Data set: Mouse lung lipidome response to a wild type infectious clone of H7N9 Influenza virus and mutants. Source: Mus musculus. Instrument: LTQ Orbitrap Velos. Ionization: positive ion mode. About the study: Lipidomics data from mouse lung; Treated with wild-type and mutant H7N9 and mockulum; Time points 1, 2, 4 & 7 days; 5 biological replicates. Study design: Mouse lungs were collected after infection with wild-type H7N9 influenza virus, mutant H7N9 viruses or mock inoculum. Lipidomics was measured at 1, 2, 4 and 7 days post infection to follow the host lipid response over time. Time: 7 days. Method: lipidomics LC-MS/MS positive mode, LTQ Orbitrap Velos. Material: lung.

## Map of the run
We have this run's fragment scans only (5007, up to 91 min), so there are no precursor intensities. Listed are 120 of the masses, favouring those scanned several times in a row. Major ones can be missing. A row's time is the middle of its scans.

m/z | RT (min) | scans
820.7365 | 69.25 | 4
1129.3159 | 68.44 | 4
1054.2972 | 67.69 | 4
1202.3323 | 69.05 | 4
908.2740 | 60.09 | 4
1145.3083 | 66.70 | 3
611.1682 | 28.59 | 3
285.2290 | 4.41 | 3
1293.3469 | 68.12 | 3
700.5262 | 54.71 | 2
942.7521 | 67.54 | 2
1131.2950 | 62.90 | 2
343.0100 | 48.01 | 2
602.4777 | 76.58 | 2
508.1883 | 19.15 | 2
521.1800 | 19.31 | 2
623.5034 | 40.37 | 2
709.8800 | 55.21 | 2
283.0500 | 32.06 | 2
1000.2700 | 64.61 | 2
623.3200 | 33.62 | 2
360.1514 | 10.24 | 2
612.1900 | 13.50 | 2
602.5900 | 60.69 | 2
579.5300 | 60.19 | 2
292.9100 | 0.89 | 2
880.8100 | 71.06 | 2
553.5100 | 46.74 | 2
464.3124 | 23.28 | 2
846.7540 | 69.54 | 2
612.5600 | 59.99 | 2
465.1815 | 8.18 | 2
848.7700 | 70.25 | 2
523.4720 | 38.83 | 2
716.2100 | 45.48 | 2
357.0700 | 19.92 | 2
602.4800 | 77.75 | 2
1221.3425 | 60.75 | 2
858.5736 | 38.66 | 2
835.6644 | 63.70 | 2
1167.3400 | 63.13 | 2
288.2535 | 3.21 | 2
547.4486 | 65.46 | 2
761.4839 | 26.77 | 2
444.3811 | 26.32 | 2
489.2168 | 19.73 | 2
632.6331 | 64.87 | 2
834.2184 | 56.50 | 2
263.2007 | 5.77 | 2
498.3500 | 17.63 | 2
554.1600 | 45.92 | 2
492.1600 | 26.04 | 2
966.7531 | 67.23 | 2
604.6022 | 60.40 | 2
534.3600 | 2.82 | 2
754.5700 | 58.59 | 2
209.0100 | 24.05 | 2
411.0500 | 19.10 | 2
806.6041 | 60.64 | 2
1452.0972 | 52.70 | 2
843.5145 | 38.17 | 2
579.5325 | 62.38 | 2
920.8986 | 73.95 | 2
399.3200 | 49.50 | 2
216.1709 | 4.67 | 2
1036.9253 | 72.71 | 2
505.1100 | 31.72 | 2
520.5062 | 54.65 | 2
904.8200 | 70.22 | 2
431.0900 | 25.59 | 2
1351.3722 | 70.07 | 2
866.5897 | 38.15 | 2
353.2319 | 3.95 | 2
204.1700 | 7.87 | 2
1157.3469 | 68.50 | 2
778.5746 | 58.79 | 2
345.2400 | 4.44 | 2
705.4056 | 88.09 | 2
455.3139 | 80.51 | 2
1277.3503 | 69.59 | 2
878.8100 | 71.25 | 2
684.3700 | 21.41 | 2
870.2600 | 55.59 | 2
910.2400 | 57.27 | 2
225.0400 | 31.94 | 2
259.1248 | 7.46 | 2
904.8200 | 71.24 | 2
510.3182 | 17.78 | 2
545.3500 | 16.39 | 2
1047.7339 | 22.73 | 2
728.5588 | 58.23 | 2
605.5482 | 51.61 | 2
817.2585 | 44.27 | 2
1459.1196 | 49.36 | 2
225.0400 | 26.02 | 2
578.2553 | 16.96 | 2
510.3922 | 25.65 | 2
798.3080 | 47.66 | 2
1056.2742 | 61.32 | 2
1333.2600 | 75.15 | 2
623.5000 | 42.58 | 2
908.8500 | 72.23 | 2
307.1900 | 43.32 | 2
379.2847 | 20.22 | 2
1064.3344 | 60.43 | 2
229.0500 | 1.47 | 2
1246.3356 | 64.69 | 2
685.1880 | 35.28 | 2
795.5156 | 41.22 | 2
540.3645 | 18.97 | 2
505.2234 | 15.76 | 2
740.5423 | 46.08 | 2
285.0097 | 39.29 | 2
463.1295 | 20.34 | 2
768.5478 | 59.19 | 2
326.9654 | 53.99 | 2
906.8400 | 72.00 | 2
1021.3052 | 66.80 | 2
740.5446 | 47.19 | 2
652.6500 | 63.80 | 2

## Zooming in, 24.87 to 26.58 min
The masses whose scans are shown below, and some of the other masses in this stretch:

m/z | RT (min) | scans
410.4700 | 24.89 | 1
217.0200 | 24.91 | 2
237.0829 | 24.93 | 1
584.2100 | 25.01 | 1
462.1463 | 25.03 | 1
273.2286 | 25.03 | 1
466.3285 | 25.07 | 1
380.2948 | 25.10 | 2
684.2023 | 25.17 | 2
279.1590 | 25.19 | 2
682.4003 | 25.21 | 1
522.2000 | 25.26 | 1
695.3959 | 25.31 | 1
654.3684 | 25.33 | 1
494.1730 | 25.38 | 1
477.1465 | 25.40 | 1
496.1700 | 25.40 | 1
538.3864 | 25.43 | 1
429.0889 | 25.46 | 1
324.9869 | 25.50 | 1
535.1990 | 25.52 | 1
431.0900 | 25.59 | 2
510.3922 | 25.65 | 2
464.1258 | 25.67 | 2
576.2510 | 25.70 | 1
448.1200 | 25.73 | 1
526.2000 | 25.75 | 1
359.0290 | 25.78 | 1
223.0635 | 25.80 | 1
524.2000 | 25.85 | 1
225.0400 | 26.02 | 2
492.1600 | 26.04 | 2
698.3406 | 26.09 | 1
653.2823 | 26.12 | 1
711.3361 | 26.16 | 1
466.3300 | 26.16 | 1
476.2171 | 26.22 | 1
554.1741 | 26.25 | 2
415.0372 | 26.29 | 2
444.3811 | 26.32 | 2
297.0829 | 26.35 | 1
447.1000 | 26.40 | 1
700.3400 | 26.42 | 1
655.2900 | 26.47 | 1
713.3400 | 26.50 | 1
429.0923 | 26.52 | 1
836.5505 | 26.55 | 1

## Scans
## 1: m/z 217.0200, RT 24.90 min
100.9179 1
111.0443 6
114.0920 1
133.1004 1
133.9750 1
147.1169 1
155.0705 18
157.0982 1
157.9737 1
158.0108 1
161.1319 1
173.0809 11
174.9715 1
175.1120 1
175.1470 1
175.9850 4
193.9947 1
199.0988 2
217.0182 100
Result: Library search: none. No confident formula.

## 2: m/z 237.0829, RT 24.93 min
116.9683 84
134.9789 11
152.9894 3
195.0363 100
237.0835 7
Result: Likely inorganic or metal-containing ion.

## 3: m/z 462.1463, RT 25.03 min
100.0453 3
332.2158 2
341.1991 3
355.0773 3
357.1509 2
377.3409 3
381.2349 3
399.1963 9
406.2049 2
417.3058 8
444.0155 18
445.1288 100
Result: Likely siloxane background ion. A better scan would help confirm this.

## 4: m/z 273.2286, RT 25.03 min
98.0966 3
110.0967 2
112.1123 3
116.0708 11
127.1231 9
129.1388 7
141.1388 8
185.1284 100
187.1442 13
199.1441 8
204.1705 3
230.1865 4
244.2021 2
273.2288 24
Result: C13H29N4O2+; most likely C13H28N4O2 as [M+H]+. No structure assigned.
Assigned peaks: m/z 116.0708 C5H10NO2+; m/z 127.1231 C7H15N2+; m/z 129.1388 C7H17N2+; m/z 141.1388 C8H17N2+; m/z 185.1284 C9H17N2O2+ loss of C4H12N2; m/z 187.1442 C9H19N2O2+ loss of C4H10N2; m/z 199.1441 C10H19N2O2+ loss of C3H10N2; m/z 230.1865 C11H24N3O2+ loss of C2H5N; m/z 273.2288 C13H29N4O2+ precursor

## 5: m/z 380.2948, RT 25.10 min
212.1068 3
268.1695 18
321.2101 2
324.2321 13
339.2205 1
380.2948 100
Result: C26H38NO+; most likely C26H37NO as [M+H]+. No structure assigned.
Assigned peaks: m/z 212.1068 C14H14NO+; m/z 268.1695 C18H22NO+; m/z 324.2321 C22H30NO+ loss of C4H8; m/z 380.2948 C26H38NO+ precursor
Ranked candidates for C26H37NO [M+H]+: 2-phenyl-N-(2,4,6-tritert-butylphenyl)acetamide, CC(C)(C)c1cc(C(C)(C)C)c(NC(=O)Cc2ccccc2)c(C(C)(C)C)c1, p=22%; Cc1ccc(C(=O)Nc2c(C(C)(C)C)cc(C(C)(C)C)cc2C(C)(C)C)cc1 (in silico), p=4%; other, p=74%

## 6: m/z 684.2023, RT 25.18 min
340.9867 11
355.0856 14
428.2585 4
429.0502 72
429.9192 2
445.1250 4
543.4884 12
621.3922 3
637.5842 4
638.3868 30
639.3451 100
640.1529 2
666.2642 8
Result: Likely siloxane background ion. A better scan would help confirm this.

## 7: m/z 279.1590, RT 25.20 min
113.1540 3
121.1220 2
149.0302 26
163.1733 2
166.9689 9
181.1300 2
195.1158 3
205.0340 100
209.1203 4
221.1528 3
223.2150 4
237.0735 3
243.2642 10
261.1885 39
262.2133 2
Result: Ion formula C16H23O4+; adduct and structure open. A better scan would help confirm this. Some main peaks are unassigned, so the spectrum may be mixed.

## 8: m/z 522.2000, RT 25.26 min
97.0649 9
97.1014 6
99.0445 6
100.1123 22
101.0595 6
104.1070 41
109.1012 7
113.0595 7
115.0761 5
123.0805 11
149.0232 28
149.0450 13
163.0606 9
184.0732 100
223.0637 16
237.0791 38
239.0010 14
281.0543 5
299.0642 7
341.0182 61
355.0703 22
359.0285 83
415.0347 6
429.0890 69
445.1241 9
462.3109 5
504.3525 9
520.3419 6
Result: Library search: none. No confident formula. Fragments with one fitting formula: 109.1012 C8H13+, 104.1070 C5H14NO+, 100.1123 C6H14N+, 99.0445 C5H7O2+, 97.1014 C7H13+, 97.0649 C6H9O+. Possible markers: 104.1070 (choline).

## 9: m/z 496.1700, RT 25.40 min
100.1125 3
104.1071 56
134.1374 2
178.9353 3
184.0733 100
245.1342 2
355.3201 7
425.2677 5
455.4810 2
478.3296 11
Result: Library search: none. Formula candidates: C21H32NNaO9P+ 0.12. Fragments with one fitting formula: 104.1071 C5H14NO+. Possible markers: 104.1071 (choline).

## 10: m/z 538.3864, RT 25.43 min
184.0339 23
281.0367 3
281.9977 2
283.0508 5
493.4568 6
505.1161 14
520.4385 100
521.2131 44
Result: Ion formula probably C27H57NO7P+. Some main peaks are unassigned, so the spectrum may be mixed.

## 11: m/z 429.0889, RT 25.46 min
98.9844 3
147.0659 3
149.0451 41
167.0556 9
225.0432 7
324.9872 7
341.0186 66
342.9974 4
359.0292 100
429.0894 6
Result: Likely siloxane background ion.

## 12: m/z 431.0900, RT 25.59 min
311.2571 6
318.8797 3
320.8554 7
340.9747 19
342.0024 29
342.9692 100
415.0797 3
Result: Likely inorganic or metal-containing ion. A better scan would help confirm this.

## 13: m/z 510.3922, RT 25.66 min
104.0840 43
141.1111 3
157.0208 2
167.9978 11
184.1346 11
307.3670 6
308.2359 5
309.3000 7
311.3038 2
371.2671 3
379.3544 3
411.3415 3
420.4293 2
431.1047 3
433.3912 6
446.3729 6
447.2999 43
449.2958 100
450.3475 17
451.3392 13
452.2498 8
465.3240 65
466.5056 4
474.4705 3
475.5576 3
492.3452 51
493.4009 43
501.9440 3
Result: Ion formula probably C26H57NO6P+. Some main peaks are unassigned, so the spectrum may be mixed.

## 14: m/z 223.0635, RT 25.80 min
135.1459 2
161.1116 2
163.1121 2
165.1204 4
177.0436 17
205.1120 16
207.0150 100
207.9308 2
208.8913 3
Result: Likely siloxane background ion. A better scan would help confirm this.

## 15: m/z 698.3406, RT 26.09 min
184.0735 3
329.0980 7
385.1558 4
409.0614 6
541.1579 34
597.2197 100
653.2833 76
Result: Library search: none. Formula candidates: C34H52NO14+ 0.09. Neutral losses: C2H7N to 653.2833.

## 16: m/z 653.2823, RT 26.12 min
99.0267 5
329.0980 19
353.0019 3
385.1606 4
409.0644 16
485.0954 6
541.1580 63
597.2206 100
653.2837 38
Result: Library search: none. Formula candidates: C36H42N2NaO8+ 0.08. Neutral losses: C4H8 to 597.2206.

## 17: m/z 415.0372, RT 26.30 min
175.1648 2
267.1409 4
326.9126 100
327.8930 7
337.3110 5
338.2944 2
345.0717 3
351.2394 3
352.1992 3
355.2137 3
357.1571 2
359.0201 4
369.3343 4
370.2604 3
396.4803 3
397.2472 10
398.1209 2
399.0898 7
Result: Likely inorganic or metal-containing ion. A better scan would help confirm this.

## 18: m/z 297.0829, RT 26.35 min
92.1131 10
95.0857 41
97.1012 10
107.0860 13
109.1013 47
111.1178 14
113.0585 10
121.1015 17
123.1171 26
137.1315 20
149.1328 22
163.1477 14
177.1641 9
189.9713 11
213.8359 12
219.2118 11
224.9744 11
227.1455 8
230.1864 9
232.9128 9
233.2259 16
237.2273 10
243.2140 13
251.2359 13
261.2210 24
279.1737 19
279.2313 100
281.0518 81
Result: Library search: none. No confident formula. Fragments with one fitting formula: 95.0857 C7H11+.

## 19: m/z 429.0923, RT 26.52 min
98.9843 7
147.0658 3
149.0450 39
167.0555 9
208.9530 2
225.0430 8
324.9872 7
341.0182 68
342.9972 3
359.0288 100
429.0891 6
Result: Likely siloxane background ion.

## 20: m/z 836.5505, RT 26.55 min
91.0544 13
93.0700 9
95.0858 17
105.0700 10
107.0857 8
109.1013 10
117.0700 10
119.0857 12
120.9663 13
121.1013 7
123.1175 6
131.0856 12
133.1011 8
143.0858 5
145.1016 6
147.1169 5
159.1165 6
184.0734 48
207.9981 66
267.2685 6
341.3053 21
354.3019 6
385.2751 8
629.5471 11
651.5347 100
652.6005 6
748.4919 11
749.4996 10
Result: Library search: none. No confident formula. Fragments with one fitting formula: 159.1165 C12H15+, 147.1169 C11H15+, 145.1016 C11H13+, 143.0858 C11H11+, 133.1011 C10H13+, 131.0856 C10H11+, 123.1175 C9H15+, 121.1013 C9H13+, 119.0857 C9H11+, 117.0700 C9H9+, 109.1013 C8H13+, 107.0857 C8H11+, 105.0700 C8H9+, 95.0858 C7H11+, 93.0700 C7H9+, 91.0544 C7H7+.

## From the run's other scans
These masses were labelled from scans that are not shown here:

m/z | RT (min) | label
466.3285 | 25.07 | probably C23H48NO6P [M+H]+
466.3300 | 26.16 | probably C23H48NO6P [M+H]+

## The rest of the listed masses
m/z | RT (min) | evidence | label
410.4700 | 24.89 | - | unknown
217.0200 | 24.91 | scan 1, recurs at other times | unknown (perhaps background, or a peak's tail)
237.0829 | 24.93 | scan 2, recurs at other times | probably an inorganic or metal-containing ion (perhaps background, or a peak's tail)
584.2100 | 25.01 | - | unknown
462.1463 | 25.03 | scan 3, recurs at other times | probably a siloxane background ion (perhaps background, or a peak's tail)
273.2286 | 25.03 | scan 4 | probably C13H28N4O2 [M+H]+
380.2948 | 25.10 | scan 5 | probably C26H37NO [M+H]+
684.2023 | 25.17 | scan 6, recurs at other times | probably a siloxane background ion (perhaps background, or a peak's tail)
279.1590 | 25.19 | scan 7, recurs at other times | probably C16H23O4+ (the spectrum may be mixed) (perhaps background, or a peak's tail)
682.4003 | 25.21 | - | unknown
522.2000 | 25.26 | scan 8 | unknown
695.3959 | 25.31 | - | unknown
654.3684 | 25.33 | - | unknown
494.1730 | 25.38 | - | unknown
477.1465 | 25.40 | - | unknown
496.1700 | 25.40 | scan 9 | unknown
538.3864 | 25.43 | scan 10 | tentatively C27H57NO7P+ (the spectrum may be mixed)
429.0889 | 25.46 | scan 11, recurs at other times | probably a siloxane background ion (perhaps background, or a peak's tail)
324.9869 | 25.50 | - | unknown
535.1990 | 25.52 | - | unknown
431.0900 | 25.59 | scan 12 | probably an inorganic or metal-containing ion
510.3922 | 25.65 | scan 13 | tentatively C26H57NO6P+ (the spectrum may be mixed)
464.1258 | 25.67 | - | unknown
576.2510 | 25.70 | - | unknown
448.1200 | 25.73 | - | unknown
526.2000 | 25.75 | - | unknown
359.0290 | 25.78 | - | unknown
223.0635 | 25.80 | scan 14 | probably a siloxane background ion
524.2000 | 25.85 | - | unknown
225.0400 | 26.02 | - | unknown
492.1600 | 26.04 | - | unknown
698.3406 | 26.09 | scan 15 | unknown
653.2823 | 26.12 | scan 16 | unknown
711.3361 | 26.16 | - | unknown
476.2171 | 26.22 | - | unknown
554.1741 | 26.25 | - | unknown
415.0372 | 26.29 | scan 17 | probably an inorganic or metal-containing ion
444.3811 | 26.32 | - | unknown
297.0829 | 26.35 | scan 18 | unknown
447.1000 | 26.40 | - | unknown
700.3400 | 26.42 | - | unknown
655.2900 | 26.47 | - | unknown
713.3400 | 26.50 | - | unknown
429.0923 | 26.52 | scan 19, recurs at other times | probably a siloxane background ion (perhaps background, or a peak's tail)
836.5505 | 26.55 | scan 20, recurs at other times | unknown (perhaps background, or a peak's tail)